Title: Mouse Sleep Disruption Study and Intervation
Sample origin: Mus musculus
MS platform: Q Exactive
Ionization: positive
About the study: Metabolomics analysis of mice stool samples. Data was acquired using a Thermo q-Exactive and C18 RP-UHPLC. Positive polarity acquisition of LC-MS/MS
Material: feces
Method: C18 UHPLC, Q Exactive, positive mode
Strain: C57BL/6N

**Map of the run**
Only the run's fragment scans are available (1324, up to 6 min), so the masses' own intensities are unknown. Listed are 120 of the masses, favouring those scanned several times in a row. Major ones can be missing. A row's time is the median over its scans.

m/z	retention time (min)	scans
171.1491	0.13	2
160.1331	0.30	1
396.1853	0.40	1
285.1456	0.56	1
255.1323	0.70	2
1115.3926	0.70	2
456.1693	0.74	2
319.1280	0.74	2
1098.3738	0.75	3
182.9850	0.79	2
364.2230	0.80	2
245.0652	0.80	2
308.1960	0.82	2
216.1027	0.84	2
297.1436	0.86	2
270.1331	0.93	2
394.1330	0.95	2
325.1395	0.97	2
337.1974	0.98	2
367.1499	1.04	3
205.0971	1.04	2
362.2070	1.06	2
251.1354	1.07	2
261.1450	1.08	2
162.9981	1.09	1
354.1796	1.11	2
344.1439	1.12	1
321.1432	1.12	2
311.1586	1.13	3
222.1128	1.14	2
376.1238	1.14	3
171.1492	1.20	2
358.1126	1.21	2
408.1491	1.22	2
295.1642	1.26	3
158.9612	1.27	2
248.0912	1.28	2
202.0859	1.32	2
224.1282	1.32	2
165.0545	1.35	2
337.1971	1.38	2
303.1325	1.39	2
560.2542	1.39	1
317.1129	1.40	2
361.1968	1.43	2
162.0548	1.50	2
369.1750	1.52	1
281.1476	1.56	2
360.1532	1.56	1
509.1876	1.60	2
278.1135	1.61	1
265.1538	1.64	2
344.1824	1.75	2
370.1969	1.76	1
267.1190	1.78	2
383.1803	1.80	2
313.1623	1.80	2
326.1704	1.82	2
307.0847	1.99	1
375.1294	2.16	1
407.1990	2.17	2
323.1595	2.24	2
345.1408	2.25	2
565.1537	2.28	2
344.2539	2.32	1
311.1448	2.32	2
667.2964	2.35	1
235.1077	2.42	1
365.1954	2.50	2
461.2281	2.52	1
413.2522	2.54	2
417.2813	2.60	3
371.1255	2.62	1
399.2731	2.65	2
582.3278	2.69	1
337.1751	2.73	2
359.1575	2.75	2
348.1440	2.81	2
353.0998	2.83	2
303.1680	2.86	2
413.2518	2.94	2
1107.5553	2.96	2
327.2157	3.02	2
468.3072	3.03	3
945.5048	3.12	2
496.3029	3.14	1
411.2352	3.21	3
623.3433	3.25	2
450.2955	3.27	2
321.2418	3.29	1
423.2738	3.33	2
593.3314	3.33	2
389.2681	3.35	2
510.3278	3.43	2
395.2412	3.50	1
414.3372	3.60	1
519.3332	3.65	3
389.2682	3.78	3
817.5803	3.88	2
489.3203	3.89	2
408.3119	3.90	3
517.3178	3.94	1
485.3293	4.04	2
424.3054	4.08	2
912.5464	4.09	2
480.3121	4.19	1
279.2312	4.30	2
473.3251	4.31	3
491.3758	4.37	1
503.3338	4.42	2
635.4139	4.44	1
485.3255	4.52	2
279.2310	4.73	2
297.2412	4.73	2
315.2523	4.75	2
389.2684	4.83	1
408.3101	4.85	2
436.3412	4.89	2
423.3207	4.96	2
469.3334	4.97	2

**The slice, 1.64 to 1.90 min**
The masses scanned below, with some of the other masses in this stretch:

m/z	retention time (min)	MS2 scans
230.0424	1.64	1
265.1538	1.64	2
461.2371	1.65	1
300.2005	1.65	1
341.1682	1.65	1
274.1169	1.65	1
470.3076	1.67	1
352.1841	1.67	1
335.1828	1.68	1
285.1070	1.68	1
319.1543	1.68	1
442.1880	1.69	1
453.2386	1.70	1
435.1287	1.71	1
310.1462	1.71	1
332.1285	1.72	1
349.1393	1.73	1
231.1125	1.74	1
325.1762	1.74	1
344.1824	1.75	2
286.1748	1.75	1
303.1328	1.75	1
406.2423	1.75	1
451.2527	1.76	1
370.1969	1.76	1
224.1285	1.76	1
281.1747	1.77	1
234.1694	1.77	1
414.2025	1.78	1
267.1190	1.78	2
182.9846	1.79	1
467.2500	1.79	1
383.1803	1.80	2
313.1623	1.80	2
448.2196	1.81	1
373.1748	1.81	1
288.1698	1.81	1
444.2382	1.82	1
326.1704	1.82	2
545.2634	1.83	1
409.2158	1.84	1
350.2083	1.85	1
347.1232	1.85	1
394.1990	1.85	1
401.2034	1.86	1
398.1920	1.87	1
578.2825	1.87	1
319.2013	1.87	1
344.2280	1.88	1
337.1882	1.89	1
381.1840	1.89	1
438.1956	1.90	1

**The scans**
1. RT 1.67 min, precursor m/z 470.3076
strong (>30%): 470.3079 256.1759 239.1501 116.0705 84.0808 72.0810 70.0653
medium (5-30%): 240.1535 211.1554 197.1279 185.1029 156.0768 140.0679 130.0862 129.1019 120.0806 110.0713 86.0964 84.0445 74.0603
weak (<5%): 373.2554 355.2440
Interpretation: C21H40N7O5+; most likely C21H39N7O5 as [M+H]+. No structure assigned. Class: Polypeptides.
Structure candidates for C21H39N7O5 [M+H]+, most likely first: 0.15 CC(C)C(N)C(=O)NC(CCCNC(=N)N)C(=O)NC(C(=O)N1CCCC1C(=O)O)C(C)C (in silico); 0.85 something else
Fragment ions: 70.0653 = C4H8N+; 72.0810 = C4H10N+; 74.0603 = C3H8NO+; 84.0445 = C4H6NO+; 84.0808 = C5H10N+; 86.0964 = C5H12N+; 110.0713 = C5H8N3+; 116.0705 = C5H10NO2+; 120.0806 = C8H10N+; 129.1019 = C6H13N2O+; 130.0862 = C6H12NO2+; 156.0768 = C6H10N3O2+; 185.1029 = C7H13N4O2+; 197.1279 = C10H17N2O2+; 211.1554 = C10H19N4O+; 239.1501 = C11H19N4O2+; 256.1759 = C11H22N5O2+; 355.2440 = C16H31N6O3+; 373.2554 = C16H33N6O4+ (C5H7NO lost); 470.3079 = C21H40N7O5+ precursor

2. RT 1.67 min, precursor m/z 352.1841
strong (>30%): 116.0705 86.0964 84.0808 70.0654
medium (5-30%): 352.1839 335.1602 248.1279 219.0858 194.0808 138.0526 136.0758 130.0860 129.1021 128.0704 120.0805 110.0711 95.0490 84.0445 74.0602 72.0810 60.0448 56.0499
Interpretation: C17H26N3O5+; most likely C17H25N3O5 as [M+H]+. No structure assigned. A better scan would help confirm this.
Structure candidates for C17H25N3O5 [M+H]+, most likely first: 0.05 Gly-Leu-Tyr, CC(C)CC(NC(=O)CN)C(=O)NC(Cc1ccc(O)cc1)C(=O)O; 0.04 Gly-Ile-Tyr, CCC(C)C(NC(=O)CN)C(=O)NC(Cc1ccc(O)cc1)C(=O)O; 0.04 Ile-Gly-Tyr, CCC(C)C(N)C(=O)NCC(=O)NC(Cc1ccc(O)cc1)C(=O)O; 0.04 Leu-Gly-Tyr, CC(C)CC(N)C(=O)NCC(=O)NC(Cc1ccc(O)cc1)C(=O)O; 0.83 something else
Fragment ions: 56.0499 = C3H6N+; 60.0448 = C2H6NO+; 70.0654 = C4H8N+; 72.0810 = C4H10N+; 74.0602 = C3H8NO+; 84.0445 = C4H6NO+; 84.0808 = C5H10N+; 86.0964 = C5H12N+; 95.0490 = C6H7O+; 110.0711 = C5H8N3+; 116.0705 = C5H10NO2+; 120.0805 = C8H10N+; 128.0704 = C6H10NO2+; 129.1021 = C6H13N2O+; 130.0860 = C6H12NO2+; 136.0758 = C8H10NO+; 194.0808 = C10H12NO3+; 248.1279 = C14H18NO3+; 335.1602 = C17H23N2O5+ (NH3 lost); 352.1839 = C17H26N3O5+ precursor

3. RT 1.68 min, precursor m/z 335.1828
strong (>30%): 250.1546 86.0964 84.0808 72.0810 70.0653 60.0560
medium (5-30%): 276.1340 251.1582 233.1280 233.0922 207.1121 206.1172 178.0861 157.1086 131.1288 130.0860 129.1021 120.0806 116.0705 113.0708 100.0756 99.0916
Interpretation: Formula candidates: C15H23N6O3+ 0.08. Fragments with one fitting formula: 131.1288 C5H15N4+, 120.0806 C8H10N+, 116.0705 C5H10NO2+, 113.0708 C5H9N2O+, 99.0916 C5H11N2+, 86.0964 C5H12N+, 84.0808 C5H10N+, 72.0810 C4H10N+, 70.0653 C4H8N+.

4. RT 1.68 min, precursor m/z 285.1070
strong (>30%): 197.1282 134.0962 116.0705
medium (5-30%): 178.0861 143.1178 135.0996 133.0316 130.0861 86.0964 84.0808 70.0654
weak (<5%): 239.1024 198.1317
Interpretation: Formula candidates: C12H17N2O6+ 0.82. If right, neutral C12H16N2O6, [M+H]+. If C12H17N2O6+: peaks explained: 239.1024 C11H15N2O4+, 197.1282 C10H17N2O2+, 178.0861 C10H12NO2+, 134.0962 C9H12N+, 130.0861 C6H12NO2+, 116.0705 C5H10NO2+, 86.0964 C5H12N+, 84.0808 C5H10N+, 70.0654 C4H8N+.

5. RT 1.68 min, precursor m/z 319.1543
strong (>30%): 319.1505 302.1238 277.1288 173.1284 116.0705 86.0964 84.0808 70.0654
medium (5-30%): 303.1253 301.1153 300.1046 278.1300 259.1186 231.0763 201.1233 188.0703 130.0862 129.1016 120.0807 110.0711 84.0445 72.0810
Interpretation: Fragments with one fitting formula: 120.0807 C8H10N+, 116.0705 C5H10NO2+, 86.0964 C5H12N+, 84.0808 C5H10N+, 84.0445 C4H6NO+, 72.0810 C4H10N+, 70.0654 C4H8N+.

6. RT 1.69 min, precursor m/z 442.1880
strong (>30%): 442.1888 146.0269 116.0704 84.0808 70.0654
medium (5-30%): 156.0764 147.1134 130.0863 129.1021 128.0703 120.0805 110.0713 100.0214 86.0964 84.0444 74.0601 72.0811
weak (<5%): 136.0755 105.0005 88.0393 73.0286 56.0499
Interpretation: Fragments with one fitting formula: 120.0805 C8H10N+, 116.0704 C5H10NO2+, 86.0964 C5H12N+, 84.0808 C5H10N+, 84.0444 C4H6NO+, 74.0601 C3H8NO+, 72.0811 C4H10N+, 70.0654 C4H8N+, 56.0499 C3H6N+.

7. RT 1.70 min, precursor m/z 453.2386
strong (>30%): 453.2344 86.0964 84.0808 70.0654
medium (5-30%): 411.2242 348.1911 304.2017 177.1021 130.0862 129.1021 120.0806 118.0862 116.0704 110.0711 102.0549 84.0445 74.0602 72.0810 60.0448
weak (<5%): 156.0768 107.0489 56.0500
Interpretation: Formula candidates: C26H33N2O5+ 0.30. Fragments with one fitting formula: 120.0806 C8H10N+, 118.0862 C5H12NO2+, 116.0704 C5H10NO2+, 102.0549 C4H8NO2+, 86.0964 C5H12N+, 84.0808 C5H10N+, 84.0445 C4H6NO+, 74.0602 C3H8NO+, 72.0810 C4H10N+, 70.0654 C4H8N+, 60.0448 C2H6NO+, 56.0500 C3H6N+.

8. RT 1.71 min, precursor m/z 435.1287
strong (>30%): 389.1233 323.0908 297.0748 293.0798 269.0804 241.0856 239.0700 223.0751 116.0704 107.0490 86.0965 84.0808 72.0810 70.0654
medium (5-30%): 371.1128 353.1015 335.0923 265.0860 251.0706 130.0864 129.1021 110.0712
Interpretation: Formula candidates: C22H19N4O6+ 0.19. Losses from the precursor: CH2O2 to 389.1233, CH2O2 + H2O to 371.1128. Fragments with one fitting formula: 116.0704 C5H10NO2+, 86.0965 C5H12N+, 84.0808 C5H10N+, 72.0810 C4H10N+, 70.0654 C4H8N+.

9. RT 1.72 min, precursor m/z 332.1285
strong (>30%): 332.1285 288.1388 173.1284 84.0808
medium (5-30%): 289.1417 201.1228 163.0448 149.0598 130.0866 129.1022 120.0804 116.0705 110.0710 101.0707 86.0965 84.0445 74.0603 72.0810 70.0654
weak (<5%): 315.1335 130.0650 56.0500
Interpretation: Losses from the precursor: CO2 to 288.1388. Fragments with one fitting formula: 130.0866 C6H12NO2+, 130.0650 C9H8N+, 120.0804 C8H10N+, 116.0705 C5H10NO2+, 101.0707 C4H9N2O+, 86.0965 C5H12N+, 84.0808 C5H10N+, 84.0445 C4H6NO+, 74.0603 C3H8NO+, 72.0810 C4H10N+, 70.0654 C4H8N+, 56.0500 C3H6N+.

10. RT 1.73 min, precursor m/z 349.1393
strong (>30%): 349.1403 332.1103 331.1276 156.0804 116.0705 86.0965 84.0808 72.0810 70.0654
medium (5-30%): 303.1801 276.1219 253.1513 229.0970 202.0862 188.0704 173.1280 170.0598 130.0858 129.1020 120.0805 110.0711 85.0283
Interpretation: C17H21N2O6+; most likely C17H20N2O6 as [M+H]+. No structure assigned.
Fragment ions: 70.0654 = C4H8N+; 72.0810 = C4H10N+; 84.0808 = C5H10N+; 85.0283 = C4H5O2+; 86.0965 = C5H12N+; 116.0705 = C5H10NO2+; 120.0805 = C8H10N+; 129.1020 = C6H13N2O+; 130.0858 = C6H12NO2+; 156.0804 = C11H10N+; 170.0598 = C11H8NO+; 188.0704 = C11H10NO2+; 202.0862 = C12H12NO2+; 229.0970 = C13H13N2O2+; 276.1219 = C15H18NO4+ (C2H3NO2 lost); 331.1276 = C17H19N2O5+ (H2O lost); 332.1103 = C17H18NO6+ (NH3 lost); 349.1403 = C17H21N2O6+ precursor

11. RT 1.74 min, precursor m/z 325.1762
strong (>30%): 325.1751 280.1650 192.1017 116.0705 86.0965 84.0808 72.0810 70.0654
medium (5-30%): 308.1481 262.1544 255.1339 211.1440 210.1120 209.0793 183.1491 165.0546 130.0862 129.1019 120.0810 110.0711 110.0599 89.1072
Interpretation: Tentative composition C16H25N2O5+. This spectrum alone may not be enough to confirm it.
Fragment ions: 70.0654 = C4H8N+; 72.0810 = C4H10N+; 84.0808 = C5H10N+; 86.0965 = C5H12N+; 89.1072 = C4H13N2+; 110.0599 = C6H8NO+; 116.0705 = C5H10NO2+; 120.0810 = C8H10N+; 129.1019 = C6H13N2O+; 130.0862 = C6H12NO2+; 165.0546 = C9H9O3+; 183.1491 = C10H19N2O+; 192.1017 = C11H14NO2+; 209.0793 = C11H13O4+; 210.1120 = C11H16NO3+; 211.1440 = C11H19N2O2+; 255.1339 = C12H19N2O4+ (C4H6O lost); 308.1481 = C16H22NO5+ (NH3 lost); 325.1751 = C16H25N2O5+ precursor

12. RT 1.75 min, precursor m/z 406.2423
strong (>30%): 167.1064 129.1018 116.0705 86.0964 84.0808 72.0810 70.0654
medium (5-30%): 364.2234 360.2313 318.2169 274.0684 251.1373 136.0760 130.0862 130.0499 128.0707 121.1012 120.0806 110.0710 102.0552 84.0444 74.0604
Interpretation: Fragments with one fitting formula: 136.0760 C8H10NO+, 130.0499 C5H8NO3+, 121.1012 C9H13+, 120.0806 C8H10N+, 116.0705 C5H10NO2+, 102.0552 C4H8NO2+, 86.0964 C5H12N+, 84.0808 C5H10N+, 84.0444 C4H6NO+, 74.0604 C3H8NO+, 72.0810 C4H10N+, 70.0654 C4H8N+.

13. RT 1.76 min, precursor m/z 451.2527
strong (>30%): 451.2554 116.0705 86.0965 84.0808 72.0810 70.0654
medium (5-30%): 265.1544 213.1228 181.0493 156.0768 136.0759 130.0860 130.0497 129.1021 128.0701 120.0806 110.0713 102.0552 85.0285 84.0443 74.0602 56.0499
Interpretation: Fragments with one fitting formula: 130.0497 C5H8NO3+, 120.0806 C8H10N+, 116.0705 C5H10NO2+, 102.0552 C4H8NO2+, 86.0965 C5H12N+, 85.0285 C4H5O2+, 84.0808 C5H10N+, 84.0443 C4H6NO+, 74.0602 C3H8NO+, 72.0810 C4H10N+, 70.0654 C4H8N+, 56.0499 C3H6N+.

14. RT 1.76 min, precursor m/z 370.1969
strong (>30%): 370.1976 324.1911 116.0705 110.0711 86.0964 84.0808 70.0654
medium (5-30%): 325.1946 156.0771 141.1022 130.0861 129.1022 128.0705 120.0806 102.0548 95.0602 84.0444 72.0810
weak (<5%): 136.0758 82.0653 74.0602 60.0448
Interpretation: Tentative composition C17H28N3O6+. This ion alone may not settle the call.
Fragment ions: 60.0448 = C2H6NO+; 70.0654 = C4H8N+; 72.0810 = C4H10N+; 74.0602 = C3H8NO+; 82.0653 = C5H8N+; 84.0444 = C4H6NO+; 84.0808 = C5H10N+; 86.0964 = C5H12N+; 95.0602 = C5H7N2+; 102.0548 = C4H8NO2+; 110.0711 = C5H8N3+; 116.0705 = C5H10NO2+; 120.0806 = C8H10N+; 128.0705 = C6H10NO2+; 129.1022 = C6H13N2O+; 130.0861 = C6H12NO2+; 136.0758 = C8H10NO+; 141.1022 = C7H13N2O+; 156.0771 = C6H10N3O2+; 324.1911 = C16H26N3O4+ (CH2O2 lost); 370.1976 = C17H28N3O6+ precursor

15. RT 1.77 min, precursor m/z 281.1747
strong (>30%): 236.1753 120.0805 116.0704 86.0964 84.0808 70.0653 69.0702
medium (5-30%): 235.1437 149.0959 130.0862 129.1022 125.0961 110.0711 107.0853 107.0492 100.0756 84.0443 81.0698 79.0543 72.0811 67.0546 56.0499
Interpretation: Fragments with one fitting formula: 120.0805 C8H10N+, 116.0704 C5H10NO2+, 107.0853 C8H11+, 86.0964 C5H12N+, 84.0808 C5H10N+, 81.0698 C6H9+, 79.0543 C6H7+, 72.0811 C4H10N+, 70.0653 C4H8N+, 69.0702 C5H9+, 67.0546 C5H7+, 56.0499 C3H6N+.

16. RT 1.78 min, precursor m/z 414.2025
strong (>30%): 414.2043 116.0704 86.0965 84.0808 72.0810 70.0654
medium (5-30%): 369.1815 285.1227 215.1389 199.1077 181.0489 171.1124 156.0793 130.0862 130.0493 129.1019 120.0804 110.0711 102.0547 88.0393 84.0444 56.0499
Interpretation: Tentative composition C22H28N3O5+. This ion alone may not settle the call.
Fragment ions: 56.0499 = C3H6N+; 70.0654 = C4H8N+; 72.0810 = C4H10N+; 84.0444 = C4H6NO+; 84.0808 = C5H10N+; 86.0965 = C5H12N+; 88.0393 = C3H6NO2+; 102.0547 = C4H8NO2+; 110.0711 = C5H8N3+; 116.0704 = C5H10NO2+; 120.0804 = C8H10N+; 129.1019 = C6H13N2O+; 130.0493 = C5H8NO3+; 130.0862 = C6H12NO2+; 171.1124 = C8H15N2O2+; 181.0489 = C9H9O4+; 199.1077 = C9H15N2O3+; 215.1389 = C10H19N2O3+; 285.1227 = C16H17N2O3+; 369.1815 = C21H25N2O4+ (CH3NO lost); 414.2043 = C22H28N3O5+ precursor

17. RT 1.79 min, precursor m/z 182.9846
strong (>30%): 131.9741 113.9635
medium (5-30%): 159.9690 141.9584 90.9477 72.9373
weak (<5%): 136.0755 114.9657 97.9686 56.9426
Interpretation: Likely inorganic or metal-containing ion.

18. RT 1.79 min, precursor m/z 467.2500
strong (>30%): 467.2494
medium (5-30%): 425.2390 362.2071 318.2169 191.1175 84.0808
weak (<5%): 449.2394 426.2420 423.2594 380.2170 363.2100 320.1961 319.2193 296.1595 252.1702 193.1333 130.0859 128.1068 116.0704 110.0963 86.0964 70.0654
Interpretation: C22H35N4O7+; most likely C22H34N4O7 as [M+H]+. No structure assigned. Class: Carboxylic acids and derivatives.
Structure candidates for C22H34N4O7 [M+H]+, most likely first: 0.13 CC(=O)NC(CCCCN=c1ccn(CCCCC(NC(C)=O)C(=O)O)c(C)c1O)C(=O)O; 0.87 something else
Fragment ions: 70.0654 = C4H8N+; 84.0808 = C5H10N+; 86.0964 = C5H12N+; 110.0963 = C7H12N+; 116.0704 = C5H10NO2+; 128.1068 = C7H14NO+; 130.0859 = C6H12NO2+; 191.1175 = C11H15N2O+; 193.1333 = C11H17N2O+; 252.1702 = C13H22N3O2+; 296.1595 = C14H22N3O4+; 318.2169 = C18H28N3O2+; 320.1961 = C17H26N3O3+; 362.2071 = C19H28N3O4+; 380.2170 = C19H30N3O5+ (C3H5NO2 lost); 423.2594 = C21H35N4O5+ (CO2 lost); 425.2390 = C20H33N4O6+ (C2H2O lost); 449.2394 = C22H33N4O6+ (H2O lost); 467.2494 = C22H35N4O7+ precursor

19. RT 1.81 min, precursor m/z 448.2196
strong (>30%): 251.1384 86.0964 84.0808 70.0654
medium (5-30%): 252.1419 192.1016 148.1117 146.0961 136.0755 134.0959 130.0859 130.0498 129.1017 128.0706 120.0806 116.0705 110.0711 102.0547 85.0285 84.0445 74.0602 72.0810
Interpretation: Fragments with one fitting formula: 148.1117 C10H14N+, 146.0961 C10H12N+, 134.0959 C9H12N+, 130.0498 C5H8NO3+, 120.0806 C8H10N+, 116.0705 C5H10NO2+, 102.0547 C4H8NO2+, 86.0964 C5H12N+, 85.0285 C4H5O2+, 84.0808 C5H10N+, 84.0445 C4H6NO+, 74.0602 C3H8NO+, 72.0810 C4H10N+, 70.0654 C4H8N+.

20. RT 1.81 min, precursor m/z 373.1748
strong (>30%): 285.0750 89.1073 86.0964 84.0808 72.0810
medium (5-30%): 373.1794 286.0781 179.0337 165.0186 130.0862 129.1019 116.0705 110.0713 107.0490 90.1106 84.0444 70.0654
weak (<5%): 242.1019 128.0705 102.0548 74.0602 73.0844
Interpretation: C20H25N2O5+; most likely C20H24N2O5 as [M+H]+. No structure assigned. Class: Flavonoids.
Structure candidates for C20H24N2O5 [M+H]+, most likely first: 0.12 NCCCCNCc1c(O)cc2c(c1O)C(=O)CC(c1ccc(O)cc1)O2 (in silico); 0.88 something else
Fragment ions: 70.0654 = C4H8N+; 72.0810 = C4H10N+; 84.0444 = C4H6NO+; 84.0808 = C5H10N+; 86.0964 = C5H12N+; 89.1073 = C4H13N2+; 107.0490 = C7H7O+; 116.0705 = C5H10NO2+; 129.1019 = C6H13N2O+; 130.0862 = C6H12NO2+; 165.0186 = C8H5O4+; 179.0337 = C9H7O4+; 242.1019 = C11H16NO5+; 285.0750 = C16H13O5+ (C4H12N2 lost); 373.1794 = C20H25N2O5+ precursor

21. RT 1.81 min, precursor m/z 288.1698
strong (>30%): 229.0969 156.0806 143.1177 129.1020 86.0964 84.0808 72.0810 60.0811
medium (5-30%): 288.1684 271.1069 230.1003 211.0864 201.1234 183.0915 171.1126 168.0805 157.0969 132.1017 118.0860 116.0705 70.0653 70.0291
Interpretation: Formula candidates: C16H22N3O2+ 0.41. Losses from the precursor: C3H9N to 229.0969. Fragments with one fitting formula: 156.0806 C11H10N+, 118.0860 C5H12NO2+, 116.0705 C5H10NO2+, 86.0964 C5H12N+, 84.0808 C5H10N+, 72.0810 C4H10N+, 70.0653 C4H8N+, 70.0291 C3H4NO+, 60.0811 C3H10N+.

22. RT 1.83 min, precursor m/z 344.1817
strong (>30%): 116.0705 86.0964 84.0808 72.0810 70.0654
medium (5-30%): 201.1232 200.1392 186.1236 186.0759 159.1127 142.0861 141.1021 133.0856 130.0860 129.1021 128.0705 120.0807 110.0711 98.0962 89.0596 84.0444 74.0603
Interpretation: C15H26N3O6+; most likely C15H25N3O6 as [M+H]+. No structure assigned. Class: Carboxylic acids and derivatives.
Structure candidates for C15H25N3O6 [M+H]+, most likely first: 0.06 Asp-Ile-Pro, CCC(C)C(NC(=O)C(N)CC(=O)O)C(=O)N1CCCC1C(=O)O; 0.04 Asp-Leu-Pro, CC(C)CC(NC(=O)C(N)CC(=O)O)C(=O)N1CCCC1C(=O)O; 0.90 something else
Fragment ions: 70.0654 = C4H8N+; 72.0810 = C4H10N+; 74.0603 = C3H8NO+; 84.0444 = C4H6NO+; 84.0808 = C5H10N+; 86.0964 = C5H12N+; 89.0596 = C4H9O2+; 98.0962 = C6H12N+; 110.0711 = C5H8N3+; 116.0705 = C5H10NO2+; 120.0807 = C8H10N+; 128.0705 = C6H10NO2+; 129.1021 = C6H13N2O+; 130.0860 = C6H12NO2+; 133.0856 = C6H13O3+; 141.1021 = C7H13N2O+; 142.0861 = C7H12NO2+; 159.1127 = C7H15N2O2+; 186.0759 = C8H12NO4+; 186.1236 = C8H16N3O2+; 200.1392 = C9H18N3O2+; 201.1232 = C9H17N2O3+

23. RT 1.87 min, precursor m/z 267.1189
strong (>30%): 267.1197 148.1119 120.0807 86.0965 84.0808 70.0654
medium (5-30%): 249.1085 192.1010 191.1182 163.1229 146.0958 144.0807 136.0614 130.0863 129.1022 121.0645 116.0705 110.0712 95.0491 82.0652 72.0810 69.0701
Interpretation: Losses from the precursor: H2O to 249.1085. Fragments with one fitting formula: 116.0705 C5H10NO2+, 72.0810 C4H10N+, 70.0654 C4H8N+, 69.0701 C5H9+.

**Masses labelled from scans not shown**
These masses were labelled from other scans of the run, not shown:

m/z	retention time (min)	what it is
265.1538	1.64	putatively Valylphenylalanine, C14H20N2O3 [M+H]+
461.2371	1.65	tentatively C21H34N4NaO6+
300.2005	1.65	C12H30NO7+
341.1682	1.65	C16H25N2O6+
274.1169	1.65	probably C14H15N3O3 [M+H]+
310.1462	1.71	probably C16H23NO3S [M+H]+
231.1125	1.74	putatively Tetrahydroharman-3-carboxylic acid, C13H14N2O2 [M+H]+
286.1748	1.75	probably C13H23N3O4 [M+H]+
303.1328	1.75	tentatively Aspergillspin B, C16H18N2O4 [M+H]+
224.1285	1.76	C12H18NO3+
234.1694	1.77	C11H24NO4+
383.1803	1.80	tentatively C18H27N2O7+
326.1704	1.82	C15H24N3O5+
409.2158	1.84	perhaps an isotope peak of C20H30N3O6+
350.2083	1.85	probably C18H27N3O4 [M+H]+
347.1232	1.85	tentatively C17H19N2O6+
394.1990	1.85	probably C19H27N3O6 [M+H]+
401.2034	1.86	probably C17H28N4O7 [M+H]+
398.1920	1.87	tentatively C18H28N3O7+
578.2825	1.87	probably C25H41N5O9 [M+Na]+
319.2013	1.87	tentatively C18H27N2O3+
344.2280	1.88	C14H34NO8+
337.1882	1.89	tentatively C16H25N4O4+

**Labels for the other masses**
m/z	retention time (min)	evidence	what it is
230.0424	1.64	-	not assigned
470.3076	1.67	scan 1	probably C21H39N7O5 [M+H]+
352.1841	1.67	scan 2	probably C17H25N3O5 [M+H]+
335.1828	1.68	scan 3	not assigned
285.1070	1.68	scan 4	not assigned
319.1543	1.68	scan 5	not assigned
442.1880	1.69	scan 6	not assigned
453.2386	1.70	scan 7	not assigned
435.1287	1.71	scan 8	not assigned
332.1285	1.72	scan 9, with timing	probably [M+Na]+ of the molecule that gives 310.1462 (C16H23NO3S)
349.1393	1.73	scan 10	probably C17H20N2O6 [M+H]+
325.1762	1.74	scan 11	tentatively C16H25N2O5+
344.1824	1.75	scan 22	probably C15H25N3O6 [M+H]+
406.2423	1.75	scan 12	not assigned
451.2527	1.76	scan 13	not assigned
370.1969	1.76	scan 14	tentatively C17H28N3O6+
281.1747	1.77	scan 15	not assigned
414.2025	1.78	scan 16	tentatively C22H28N3O5+
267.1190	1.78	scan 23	not assigned
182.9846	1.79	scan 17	probably an inorganic or metal-containing ion
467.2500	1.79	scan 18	probably C22H34N4O7 [M+H]+
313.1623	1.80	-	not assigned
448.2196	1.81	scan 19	not assigned
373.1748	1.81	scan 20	probably C20H24N2O5 [M+H]+
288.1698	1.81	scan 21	not assigned
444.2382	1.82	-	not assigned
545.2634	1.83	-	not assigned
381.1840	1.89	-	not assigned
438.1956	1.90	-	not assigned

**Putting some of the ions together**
- At 1.71 min, 2 masses probably come from one molecule, C16H23NO3S: 310.1462 [M+H]+ and 332.1285 [M+Na]+.